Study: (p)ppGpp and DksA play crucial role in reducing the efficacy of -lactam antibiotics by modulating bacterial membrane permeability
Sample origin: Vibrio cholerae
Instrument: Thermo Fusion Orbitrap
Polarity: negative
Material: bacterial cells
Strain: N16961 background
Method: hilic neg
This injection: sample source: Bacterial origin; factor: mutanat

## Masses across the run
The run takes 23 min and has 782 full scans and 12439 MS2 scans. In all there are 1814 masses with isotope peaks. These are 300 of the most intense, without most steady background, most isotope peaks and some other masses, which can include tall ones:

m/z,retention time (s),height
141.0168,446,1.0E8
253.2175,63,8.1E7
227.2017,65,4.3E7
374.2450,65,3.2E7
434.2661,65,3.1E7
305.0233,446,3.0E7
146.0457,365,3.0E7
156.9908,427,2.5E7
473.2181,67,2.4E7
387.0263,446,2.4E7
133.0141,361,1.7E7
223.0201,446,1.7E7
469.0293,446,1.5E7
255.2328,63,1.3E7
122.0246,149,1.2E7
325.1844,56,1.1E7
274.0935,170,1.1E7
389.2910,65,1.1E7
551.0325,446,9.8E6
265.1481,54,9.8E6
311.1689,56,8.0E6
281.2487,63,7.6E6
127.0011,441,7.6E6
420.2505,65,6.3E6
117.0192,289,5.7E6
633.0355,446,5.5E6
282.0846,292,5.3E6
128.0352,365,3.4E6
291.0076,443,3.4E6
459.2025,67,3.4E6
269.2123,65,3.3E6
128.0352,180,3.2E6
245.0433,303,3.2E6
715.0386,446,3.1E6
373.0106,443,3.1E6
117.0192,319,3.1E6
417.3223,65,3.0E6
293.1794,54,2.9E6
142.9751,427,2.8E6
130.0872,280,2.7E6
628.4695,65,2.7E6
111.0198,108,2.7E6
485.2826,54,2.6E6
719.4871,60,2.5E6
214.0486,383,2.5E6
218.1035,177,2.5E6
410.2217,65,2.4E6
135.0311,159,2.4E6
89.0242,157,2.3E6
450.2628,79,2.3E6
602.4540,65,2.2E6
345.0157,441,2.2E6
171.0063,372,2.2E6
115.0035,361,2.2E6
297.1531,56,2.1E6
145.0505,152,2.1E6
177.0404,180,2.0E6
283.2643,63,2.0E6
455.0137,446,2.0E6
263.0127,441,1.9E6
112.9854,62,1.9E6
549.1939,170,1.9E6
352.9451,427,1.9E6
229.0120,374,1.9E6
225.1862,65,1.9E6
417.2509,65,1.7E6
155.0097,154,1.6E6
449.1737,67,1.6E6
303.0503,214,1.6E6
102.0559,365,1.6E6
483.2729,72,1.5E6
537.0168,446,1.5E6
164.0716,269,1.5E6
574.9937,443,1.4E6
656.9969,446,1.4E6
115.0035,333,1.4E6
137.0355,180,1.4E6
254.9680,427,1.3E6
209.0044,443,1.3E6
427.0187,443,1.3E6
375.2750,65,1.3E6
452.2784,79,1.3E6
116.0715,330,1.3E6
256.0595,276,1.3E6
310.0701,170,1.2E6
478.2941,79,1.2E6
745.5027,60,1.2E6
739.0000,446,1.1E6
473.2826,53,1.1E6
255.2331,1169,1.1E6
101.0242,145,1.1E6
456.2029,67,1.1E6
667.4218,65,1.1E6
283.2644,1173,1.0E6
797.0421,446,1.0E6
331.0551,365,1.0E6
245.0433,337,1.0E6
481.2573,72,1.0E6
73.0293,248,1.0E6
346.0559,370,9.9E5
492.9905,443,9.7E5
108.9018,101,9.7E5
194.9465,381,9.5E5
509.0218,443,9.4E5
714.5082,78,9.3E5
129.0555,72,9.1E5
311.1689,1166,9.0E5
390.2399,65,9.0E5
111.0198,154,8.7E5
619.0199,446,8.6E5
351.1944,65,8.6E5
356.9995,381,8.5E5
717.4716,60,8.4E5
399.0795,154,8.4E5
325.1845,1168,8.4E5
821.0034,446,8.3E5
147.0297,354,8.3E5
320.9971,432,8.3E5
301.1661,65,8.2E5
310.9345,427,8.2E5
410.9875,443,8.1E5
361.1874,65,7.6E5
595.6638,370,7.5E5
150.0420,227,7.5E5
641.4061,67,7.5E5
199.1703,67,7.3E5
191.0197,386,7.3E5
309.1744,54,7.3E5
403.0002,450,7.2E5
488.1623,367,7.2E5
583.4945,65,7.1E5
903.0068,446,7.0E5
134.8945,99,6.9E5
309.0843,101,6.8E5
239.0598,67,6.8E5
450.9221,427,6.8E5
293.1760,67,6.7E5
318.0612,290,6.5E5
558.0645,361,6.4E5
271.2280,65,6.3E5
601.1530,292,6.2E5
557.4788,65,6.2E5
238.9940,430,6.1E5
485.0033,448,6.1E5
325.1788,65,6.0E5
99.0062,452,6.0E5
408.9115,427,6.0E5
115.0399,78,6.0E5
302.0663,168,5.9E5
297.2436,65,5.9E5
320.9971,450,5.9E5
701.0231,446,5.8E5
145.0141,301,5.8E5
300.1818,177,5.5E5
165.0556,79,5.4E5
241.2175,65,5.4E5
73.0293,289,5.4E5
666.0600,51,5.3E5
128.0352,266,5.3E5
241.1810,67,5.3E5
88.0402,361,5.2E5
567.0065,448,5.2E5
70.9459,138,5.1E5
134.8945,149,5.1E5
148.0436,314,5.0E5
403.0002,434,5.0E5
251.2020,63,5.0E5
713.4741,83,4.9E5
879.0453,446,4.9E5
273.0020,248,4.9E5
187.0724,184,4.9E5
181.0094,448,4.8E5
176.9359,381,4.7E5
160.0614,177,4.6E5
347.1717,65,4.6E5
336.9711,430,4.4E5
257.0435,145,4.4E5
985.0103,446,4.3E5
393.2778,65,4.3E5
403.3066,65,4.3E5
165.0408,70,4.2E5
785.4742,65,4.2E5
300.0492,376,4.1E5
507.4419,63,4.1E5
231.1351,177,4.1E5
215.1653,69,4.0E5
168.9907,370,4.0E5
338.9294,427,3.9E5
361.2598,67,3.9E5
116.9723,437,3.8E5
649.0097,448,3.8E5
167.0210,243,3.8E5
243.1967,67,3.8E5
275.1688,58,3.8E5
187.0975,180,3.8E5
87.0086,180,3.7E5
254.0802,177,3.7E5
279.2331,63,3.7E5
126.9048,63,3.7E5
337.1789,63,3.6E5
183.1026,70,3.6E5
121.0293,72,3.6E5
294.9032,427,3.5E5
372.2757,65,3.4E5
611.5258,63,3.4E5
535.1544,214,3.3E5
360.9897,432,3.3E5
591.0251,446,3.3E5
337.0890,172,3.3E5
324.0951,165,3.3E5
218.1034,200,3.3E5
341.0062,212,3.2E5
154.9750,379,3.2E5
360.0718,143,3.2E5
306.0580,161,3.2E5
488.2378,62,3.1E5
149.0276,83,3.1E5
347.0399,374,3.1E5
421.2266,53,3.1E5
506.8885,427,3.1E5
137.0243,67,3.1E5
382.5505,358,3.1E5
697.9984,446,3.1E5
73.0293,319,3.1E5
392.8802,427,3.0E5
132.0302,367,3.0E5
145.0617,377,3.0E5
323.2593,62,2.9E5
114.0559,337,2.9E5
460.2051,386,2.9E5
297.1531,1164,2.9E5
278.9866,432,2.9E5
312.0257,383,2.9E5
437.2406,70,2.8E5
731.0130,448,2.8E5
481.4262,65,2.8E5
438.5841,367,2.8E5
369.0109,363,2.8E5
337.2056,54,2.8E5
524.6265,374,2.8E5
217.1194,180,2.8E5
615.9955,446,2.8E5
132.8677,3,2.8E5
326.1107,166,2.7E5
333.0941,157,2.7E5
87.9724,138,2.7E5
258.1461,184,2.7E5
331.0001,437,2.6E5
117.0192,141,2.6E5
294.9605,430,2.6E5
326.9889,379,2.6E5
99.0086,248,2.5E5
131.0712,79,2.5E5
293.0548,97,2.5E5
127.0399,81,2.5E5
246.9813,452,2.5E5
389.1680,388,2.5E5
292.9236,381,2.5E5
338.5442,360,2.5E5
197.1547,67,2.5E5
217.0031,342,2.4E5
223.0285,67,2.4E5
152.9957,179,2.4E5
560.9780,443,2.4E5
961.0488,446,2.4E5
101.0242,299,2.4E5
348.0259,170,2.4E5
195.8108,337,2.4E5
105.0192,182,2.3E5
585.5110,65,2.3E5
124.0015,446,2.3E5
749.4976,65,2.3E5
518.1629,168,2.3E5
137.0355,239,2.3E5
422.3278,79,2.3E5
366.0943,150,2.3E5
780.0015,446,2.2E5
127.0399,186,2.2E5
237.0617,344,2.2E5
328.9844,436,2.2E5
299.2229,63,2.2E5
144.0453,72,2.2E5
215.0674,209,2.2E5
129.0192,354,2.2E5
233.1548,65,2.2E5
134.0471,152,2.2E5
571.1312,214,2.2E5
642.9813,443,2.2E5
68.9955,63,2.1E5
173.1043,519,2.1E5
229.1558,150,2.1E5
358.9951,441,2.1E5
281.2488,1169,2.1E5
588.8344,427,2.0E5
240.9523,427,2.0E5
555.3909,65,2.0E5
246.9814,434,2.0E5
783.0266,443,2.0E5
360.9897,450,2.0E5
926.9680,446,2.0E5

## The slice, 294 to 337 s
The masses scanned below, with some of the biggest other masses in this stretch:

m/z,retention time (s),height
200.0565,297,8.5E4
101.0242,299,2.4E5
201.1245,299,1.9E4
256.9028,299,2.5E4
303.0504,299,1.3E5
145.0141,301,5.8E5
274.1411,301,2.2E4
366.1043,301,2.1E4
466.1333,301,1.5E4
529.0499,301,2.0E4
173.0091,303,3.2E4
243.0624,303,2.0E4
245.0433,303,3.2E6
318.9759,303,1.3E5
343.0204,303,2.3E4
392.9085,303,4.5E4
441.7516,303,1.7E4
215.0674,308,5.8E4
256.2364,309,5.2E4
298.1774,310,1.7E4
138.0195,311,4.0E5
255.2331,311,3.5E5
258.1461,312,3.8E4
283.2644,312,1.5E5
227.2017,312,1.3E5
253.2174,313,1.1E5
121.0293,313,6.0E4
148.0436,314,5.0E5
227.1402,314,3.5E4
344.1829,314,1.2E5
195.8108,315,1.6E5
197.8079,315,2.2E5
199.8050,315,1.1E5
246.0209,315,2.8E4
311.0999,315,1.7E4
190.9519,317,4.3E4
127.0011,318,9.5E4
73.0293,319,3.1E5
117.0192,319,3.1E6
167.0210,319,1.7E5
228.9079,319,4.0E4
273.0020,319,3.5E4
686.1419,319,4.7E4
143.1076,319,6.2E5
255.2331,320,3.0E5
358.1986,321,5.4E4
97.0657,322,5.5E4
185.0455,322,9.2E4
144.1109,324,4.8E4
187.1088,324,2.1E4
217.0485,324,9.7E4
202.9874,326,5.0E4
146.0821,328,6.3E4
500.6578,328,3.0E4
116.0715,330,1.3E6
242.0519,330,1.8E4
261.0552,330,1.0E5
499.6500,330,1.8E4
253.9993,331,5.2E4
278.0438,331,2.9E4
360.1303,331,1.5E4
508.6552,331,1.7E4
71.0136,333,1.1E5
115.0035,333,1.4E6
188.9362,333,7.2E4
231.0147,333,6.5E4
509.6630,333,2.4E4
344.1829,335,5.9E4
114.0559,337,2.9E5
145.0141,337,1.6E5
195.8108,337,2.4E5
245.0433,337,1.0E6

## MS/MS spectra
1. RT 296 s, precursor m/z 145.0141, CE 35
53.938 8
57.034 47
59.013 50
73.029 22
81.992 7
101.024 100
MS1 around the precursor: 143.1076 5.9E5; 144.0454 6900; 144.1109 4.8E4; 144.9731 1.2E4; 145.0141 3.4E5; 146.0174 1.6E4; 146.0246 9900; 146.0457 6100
The ion is C5H5O5-. Confidence 0.99.
Assigned peaks: 57.034: C3H5O-; 59.013: C2H3O2-; 73.029: C3H5O2-; 101.024: C4H5O3-

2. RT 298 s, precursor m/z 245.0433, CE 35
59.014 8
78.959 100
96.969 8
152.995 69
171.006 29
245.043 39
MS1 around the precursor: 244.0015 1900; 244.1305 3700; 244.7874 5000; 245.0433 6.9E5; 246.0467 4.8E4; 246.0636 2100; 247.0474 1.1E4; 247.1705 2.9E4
The ion is C6H14O8P-. Confidence 1.00.
Assigned peaks: 59.014: C2H3O2-; 78.959: O3P-; 96.969: H2O4P-; 152.995: C3H6O5P-; 171.006: C3H8O6P-; 245.043: C6H14O8P- precursor

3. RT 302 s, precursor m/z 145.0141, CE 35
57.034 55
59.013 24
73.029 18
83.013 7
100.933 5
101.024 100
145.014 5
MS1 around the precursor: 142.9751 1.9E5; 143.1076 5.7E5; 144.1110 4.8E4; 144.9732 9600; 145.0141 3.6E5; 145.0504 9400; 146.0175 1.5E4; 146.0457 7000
The ion is C5H5O5-. Confidence 0.99.
Assigned peaks: 57.034: C3H5O-; 59.013: C2H3O2-; 73.029: C3H5O2-; 83.013: C4H3O2-; 101.024: C4H5O3-; 145.014: C5H5O5- precursor

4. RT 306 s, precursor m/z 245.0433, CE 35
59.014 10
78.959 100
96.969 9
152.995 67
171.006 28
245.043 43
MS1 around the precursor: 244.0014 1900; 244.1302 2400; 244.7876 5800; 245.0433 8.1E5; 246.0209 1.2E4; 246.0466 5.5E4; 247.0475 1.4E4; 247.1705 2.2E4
The ion is C6H14O8P-. Confidence 1.00.
Assigned peaks: 59.014: C2H3O2-; 78.959: O3P-; 96.969: H2O4P-; 152.995: C3H6O5P-; 171.006: C3H8O6P-; 245.043: C6H14O8P- precursor

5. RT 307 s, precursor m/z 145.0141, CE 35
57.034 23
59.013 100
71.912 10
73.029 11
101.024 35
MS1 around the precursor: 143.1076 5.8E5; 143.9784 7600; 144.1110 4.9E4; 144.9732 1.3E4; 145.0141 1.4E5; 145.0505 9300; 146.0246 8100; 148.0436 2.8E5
The ion is C5H5O5-. Confidence 0.99.
Assigned peaks: 57.034: C3H5O-; 59.013: C2H3O2-; 73.029: C3H5O2-; 101.024: C4H5O3-

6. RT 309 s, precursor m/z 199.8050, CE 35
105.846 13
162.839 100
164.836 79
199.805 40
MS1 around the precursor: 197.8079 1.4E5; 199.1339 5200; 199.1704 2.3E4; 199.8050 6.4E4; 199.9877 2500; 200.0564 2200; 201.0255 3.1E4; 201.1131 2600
Reads as inorganic or metal-containing ion. A better scan would help confirm this. Confidence 0.77.

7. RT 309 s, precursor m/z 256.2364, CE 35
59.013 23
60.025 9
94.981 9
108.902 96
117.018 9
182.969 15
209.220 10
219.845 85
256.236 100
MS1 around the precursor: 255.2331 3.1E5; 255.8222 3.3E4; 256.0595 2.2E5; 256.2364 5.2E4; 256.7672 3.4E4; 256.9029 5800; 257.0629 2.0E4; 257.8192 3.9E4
The ion is C16H31O2-. What was isolated is the M+1 isotope of that ion. The spectrum may be mixed.

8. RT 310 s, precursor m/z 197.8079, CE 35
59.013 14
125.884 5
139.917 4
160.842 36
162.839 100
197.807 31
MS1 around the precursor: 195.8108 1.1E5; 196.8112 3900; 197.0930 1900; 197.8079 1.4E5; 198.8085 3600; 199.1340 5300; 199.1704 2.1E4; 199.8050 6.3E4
Reads as inorganic or metal-containing ion. Confidence 0.80.

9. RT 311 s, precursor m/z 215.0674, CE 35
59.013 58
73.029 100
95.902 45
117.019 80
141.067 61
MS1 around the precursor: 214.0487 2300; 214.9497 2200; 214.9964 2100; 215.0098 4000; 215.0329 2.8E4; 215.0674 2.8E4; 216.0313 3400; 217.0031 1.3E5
The ion is C8H11N2O5-. Confidence 0.93.
Assigned peaks: 59.013: C2H3O2-; 73.029: C3H5O2-; 117.019: C4H5O4-; 141.067: C6H9N2O2-

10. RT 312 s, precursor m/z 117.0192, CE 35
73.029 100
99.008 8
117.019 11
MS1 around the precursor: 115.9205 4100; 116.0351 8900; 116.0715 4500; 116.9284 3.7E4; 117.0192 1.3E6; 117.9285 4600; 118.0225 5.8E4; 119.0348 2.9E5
[M-H]- of C4H6O4, probably Succinic acid, O=C(O)CCC(=O)O. Confidence 0.72.
Assigned peaks: 73.029: C3H5O2-; 99.008: C4H3O3-; 117.019: C4H5O4- precursor
Possible structures for C4H6O4 [M-H]- (probability): Succinic acid, O=C(O)CCC(=O)O, p=72%; not listed, p=28%

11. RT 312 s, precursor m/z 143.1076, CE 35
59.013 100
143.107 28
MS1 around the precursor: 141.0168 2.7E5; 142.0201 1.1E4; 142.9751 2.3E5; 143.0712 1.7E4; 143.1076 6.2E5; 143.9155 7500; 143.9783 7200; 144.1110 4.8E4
C8H15O2-; most likely C8H16O2 as [M-H]-. No structure assigned. Confidence 0.81.
Assigned peaks: 59.013: C2H3O2-; 143.107: C8H15O2- precursor
Possible structures for C8H16O2 [M-H]- (probability): Hexyl acetate, CCCCCCOC(C)=O, p=25%; not listed, p=75%

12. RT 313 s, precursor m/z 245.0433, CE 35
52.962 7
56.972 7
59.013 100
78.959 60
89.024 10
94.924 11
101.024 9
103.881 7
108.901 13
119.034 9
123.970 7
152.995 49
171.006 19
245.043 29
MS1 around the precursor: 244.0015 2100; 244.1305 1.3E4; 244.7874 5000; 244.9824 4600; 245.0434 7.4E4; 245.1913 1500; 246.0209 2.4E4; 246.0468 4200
The ion is C6H14O8P-. Confidence 0.97. Class: Organic phosphoric acids and derivatives.
Assigned peaks: 59.013: C2H3O2-; 78.959: O3P-; 89.024: C3H5O3-; 101.024: C4H5O3-; 119.034: C4H7O4-; 152.995: C3H6O5P-; 171.006: C3H8O6P-; 245.043: C6H14O8P- precursor

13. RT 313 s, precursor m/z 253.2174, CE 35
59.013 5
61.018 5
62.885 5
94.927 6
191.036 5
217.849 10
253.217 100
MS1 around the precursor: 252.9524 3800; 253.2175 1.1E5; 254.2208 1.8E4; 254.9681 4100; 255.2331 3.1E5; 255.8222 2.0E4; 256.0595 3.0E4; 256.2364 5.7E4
Best ion formula, uncertain: C16H29O2-.

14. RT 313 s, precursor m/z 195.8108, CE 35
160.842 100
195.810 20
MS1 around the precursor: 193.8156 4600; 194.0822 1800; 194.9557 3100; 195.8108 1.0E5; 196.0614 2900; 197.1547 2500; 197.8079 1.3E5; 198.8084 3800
Reads as inorganic or metal-containing ion. Confidence 0.65.

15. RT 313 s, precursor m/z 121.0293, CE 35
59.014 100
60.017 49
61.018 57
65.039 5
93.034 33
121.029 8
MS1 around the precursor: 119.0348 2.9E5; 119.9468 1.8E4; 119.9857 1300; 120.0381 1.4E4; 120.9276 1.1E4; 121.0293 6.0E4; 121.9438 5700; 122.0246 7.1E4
C7H5O2-; most likely C7H6O2 as [M-H]-. No structure assigned.

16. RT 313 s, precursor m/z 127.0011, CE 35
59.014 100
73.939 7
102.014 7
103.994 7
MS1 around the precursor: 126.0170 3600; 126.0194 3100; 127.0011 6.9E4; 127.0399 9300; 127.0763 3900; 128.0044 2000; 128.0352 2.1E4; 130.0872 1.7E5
C3H4NaO4-; most likely C3H6O4 as [M+Na-2H]-. No structure assigned. This ion alone may not settle the call. Confidence 0.79.
Assigned peaks: 59.014: C2H3O2-

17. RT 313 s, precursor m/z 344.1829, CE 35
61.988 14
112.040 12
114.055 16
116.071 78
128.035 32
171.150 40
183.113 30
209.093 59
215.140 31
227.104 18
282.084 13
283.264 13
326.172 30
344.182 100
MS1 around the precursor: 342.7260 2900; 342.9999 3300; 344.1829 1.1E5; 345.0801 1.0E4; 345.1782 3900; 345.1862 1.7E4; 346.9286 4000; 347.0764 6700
The ion is C15H26N3O6-. Confidence 1.00. Class: Carboxylic acids and derivatives.
Assigned peaks: 112.040: C5H6NO2-; 114.055: C5H8NO2-; 116.071: C5H10NO2-; 128.035: C5H6NO3-; 171.150: C9H19N2O-; 183.113: C9H15N2O2-; 209.093: C10H13N2O3-; 215.140: C10H19N2O3-; 227.104: C10H15N2O4-; 326.172: C15H24N3O5-; 344.182: C15H26N3O6- precursor

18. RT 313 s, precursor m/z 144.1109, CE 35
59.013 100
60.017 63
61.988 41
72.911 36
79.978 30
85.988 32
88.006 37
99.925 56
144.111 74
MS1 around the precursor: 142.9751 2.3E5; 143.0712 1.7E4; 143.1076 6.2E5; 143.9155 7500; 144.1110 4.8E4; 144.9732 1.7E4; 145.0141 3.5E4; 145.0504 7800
The ion is C8H15O2-. What was isolated is the M+1 isotope of that ion.

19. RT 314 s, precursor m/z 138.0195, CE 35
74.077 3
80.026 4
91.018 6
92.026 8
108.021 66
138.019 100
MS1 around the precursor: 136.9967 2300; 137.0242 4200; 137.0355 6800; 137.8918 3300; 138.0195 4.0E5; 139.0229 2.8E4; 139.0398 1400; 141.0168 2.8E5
C6H4NO3-; most likely C6H5NO3 as [M-H]-. No structure assigned.

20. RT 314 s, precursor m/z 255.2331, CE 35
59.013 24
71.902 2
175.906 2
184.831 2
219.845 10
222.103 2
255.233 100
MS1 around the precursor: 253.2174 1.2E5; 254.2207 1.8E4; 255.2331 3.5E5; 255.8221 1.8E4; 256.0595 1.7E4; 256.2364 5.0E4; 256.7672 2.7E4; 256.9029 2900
Best ion formula, uncertain: C16H31O2-. Confidence 0.81.
Assigned peaks: 59.013: C2H3O2-; 255.233: C16H31O2- precursor
Possible structures for C16H32O2 [M-H]- (probability): tetradecan-2-yl acetate, CCCCCCCCCCCCC(C)OC(C)=O, p=9%; Tetradecyl acetate, CCCCCCCCCCCCCCOC(C)=O, p=5%; tetradecan-6-yl acetate, CCCCCCCCC(CCCCC)OC(C)=O, p=4%; tetradecan-7-yl acetate, CCCCCCCC(CCCCCC)OC(C)=O, p=4%; not listed, p=78%

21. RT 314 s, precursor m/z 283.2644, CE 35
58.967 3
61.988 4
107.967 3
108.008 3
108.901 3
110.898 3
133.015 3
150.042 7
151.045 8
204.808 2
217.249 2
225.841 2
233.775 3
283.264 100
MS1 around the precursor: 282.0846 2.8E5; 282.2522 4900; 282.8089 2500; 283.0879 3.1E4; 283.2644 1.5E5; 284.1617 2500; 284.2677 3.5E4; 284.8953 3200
Best ion formula, uncertain: C18H35O2-.

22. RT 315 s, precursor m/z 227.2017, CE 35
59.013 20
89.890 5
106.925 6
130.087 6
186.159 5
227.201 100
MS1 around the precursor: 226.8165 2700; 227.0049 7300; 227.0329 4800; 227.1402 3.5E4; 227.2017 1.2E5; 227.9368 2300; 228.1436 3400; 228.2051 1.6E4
The ion is C14H27O2-.

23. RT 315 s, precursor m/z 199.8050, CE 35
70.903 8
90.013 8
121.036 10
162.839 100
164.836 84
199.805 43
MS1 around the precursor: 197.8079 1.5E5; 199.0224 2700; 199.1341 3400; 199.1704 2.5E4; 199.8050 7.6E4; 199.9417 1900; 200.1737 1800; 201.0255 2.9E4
Reads as inorganic or metal-containing ion. Confidence 0.65.

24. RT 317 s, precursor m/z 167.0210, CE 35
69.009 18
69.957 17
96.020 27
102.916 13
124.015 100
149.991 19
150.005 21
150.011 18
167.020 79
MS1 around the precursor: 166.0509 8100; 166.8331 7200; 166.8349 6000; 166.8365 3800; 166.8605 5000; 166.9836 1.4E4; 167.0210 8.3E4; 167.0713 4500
Tentatively Uric acid, O=c1[nH]c(=O)c2[nH]c(O)nc2[nH]1 or a related isomer (C5H4N4O3, [M-H]-). A better scan would help confirm this. Confidence 0.59.
Assigned peaks: 69.009: C2HN2O-; 96.020: C3H2N3O-; 124.015: C4H2N3O2-; 167.020: C5H3N4O3- precursor
Possible structures for C5H4N4O3 [M-H]- (probability): Uric acid, O=c1[nH]c(=O)c2[nH]c(O)nc2[nH]1, p=44%; not listed, p=56%

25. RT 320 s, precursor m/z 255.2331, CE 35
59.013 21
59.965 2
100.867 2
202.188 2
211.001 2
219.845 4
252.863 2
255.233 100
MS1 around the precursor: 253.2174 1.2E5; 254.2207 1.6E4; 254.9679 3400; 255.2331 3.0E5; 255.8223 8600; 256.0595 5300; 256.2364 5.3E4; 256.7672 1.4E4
The ion is C16H31O2-. Confidence 0.92.
Assigned peaks: 59.013: C2H3O2-; 255.233: C16H31O2- precursor
Possible structures for C16H32O2 [M-H]- (probability): tetradecan-2-yl acetate, CCCCCCCCCCCCC(C)OC(C)=O, p=8%; Tetradecyl acetate, CCCCCCCCCCCCCCOC(C)=O, p=5%; tetradecan-6-yl acetate, CCCCCCCCC(CCCCC)OC(C)=O, p=4%; tetradecan-7-yl acetate, CCCCCCCC(CCCCCC)OC(C)=O, p=4%; not listed, p=79%

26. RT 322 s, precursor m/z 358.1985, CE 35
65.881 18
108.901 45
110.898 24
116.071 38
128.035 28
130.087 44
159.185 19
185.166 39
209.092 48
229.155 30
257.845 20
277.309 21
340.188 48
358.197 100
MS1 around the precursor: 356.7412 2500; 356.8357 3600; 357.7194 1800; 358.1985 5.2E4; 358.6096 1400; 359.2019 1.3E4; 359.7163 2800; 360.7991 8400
C16H28N3O6-; most likely C16H29N3O6 as [M-H]-. No structure assigned. Confidence 0.95.
Assigned peaks: 116.071: C5H10NO2-; 128.035: C5H6NO3-; 130.087: C6H12NO2-; 185.166: C10H21N2O-; 209.092: C10H13N2O3-; 229.155: C11H21N2O3-; 340.188: C16H26N3O5-; 358.197: C16H28N3O6- precursor

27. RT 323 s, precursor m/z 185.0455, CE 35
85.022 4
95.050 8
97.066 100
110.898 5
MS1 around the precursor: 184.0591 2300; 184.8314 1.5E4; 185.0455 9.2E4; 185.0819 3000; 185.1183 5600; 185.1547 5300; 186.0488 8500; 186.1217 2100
C8H9O5-; most likely C8H10O5 as [M-H]-. No structure assigned. Confidence 0.96.
Assigned peaks: 95.050: C6H7O-; 97.066: C6H9O-
Possible structures for C8H10O5 [M-H]- (probability): 3-(2-hydroxy-4-methyl-5-oxo-2H-furan-3-yl)propanoic acid, CC1=C(CCC(=O)O)C(O)OC1=O, p=10%; not listed, p=90%

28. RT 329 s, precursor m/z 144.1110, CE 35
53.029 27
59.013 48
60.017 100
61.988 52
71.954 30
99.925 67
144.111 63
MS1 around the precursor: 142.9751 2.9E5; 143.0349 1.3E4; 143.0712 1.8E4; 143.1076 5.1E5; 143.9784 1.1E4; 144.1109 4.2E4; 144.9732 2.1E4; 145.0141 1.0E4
The ion is C8H15O2-. What was isolated is the M+1 isotope of that ion.

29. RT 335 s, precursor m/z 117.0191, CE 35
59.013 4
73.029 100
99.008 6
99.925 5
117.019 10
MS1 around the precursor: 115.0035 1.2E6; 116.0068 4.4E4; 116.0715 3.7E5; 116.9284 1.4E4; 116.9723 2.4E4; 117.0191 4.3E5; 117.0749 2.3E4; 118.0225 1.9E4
The ion is C4H5O4-. Confidence 1.00.
Assigned peaks: 59.013: C2H3O2-; 73.029: C3H5O2-; 99.008: C4H3O3-; 117.019: C4H5O4- precursor

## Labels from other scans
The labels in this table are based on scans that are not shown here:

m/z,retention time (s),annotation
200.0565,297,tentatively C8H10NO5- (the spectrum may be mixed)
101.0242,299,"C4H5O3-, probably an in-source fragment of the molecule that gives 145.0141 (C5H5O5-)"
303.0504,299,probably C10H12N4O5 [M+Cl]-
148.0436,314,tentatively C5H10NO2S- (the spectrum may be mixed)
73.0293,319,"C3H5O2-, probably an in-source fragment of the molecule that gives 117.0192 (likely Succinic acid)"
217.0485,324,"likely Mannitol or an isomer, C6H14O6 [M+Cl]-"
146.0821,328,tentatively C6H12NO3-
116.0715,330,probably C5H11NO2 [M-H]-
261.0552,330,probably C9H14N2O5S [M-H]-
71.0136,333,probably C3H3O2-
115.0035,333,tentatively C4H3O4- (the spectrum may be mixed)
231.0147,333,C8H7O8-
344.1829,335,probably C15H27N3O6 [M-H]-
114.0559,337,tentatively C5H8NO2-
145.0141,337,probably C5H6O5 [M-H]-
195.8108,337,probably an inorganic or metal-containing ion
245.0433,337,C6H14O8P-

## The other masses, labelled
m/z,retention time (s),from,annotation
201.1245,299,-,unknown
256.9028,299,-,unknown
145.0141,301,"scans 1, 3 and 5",C5H5O5-
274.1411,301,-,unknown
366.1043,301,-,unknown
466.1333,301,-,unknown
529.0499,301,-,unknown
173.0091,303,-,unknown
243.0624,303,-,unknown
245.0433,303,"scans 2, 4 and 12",C6H14O8P-
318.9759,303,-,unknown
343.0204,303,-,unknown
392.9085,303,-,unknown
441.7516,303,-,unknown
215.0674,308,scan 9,C8H11N2O5-
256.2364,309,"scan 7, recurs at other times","perhaps an isotope peak of C16H31O2- (perhaps background, or a peak's tail)"
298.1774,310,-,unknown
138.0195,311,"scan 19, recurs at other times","probably C6H5NO3 [M-H]- (perhaps background, or a peak's tail)"
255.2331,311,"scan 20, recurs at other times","tentatively C16H31O2- (perhaps background, or a peak's tail)"
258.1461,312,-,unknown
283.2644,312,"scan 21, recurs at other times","tentatively C18H35O2- (perhaps background, or a peak's tail)"
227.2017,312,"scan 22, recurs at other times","probably C14H27O2- (perhaps background, or a peak's tail)"
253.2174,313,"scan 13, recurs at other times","tentatively C16H29O2- (perhaps background, or a peak's tail)"
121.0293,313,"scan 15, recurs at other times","probably C7H6O2 [M-H]- (perhaps background, or a peak's tail)"
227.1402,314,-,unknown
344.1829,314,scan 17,C15H26N3O6-
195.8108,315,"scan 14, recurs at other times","probably an inorganic or metal-containing ion (perhaps background, or a peak's tail)"
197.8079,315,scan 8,probably an inorganic or metal-containing ion
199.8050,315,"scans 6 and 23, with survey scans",probably an isotope peak of 197.8079
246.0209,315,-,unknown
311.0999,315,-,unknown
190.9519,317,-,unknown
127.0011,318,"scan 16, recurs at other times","probably C3H6O4 [M+Na-2H]- (perhaps background, or a peak's tail)"
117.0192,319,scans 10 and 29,"likely Succinic acid, C4H6O4 [M-H]-"
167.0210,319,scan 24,"tentatively Uric acid or an isomer, C5H4N4O3 [M-H]-"
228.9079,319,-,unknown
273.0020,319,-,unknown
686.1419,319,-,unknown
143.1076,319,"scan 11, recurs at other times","probably C8H16O2 [M-H]- (perhaps background, or a peak's tail)"
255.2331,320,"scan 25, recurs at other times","C16H31O2- (perhaps background, or a peak's tail)"
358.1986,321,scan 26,probably C16H29N3O6 [M-H]-
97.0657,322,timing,probably an in-source fragment of the molecule that gives 185.0455 (C8H10O5)
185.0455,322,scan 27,probably C8H10O5 [M-H]-
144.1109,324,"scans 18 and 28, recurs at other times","perhaps an isotope peak of C8H15O2- (perhaps background, or a peak's tail)"
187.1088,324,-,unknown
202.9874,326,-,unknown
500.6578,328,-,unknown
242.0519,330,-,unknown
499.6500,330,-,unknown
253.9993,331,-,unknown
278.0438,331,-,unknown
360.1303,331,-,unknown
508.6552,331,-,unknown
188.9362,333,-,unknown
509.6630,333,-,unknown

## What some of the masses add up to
- At 319 s, 2 masses probably come from one molecule, likely Succinic acid (C4H6O4): 117.0192 [M-H]- and 73.0293 fragment.
- At 322 s, 2 masses probably come from one molecule, C8H10O5: 185.0455 [M-H]- and 97.0657 fragment.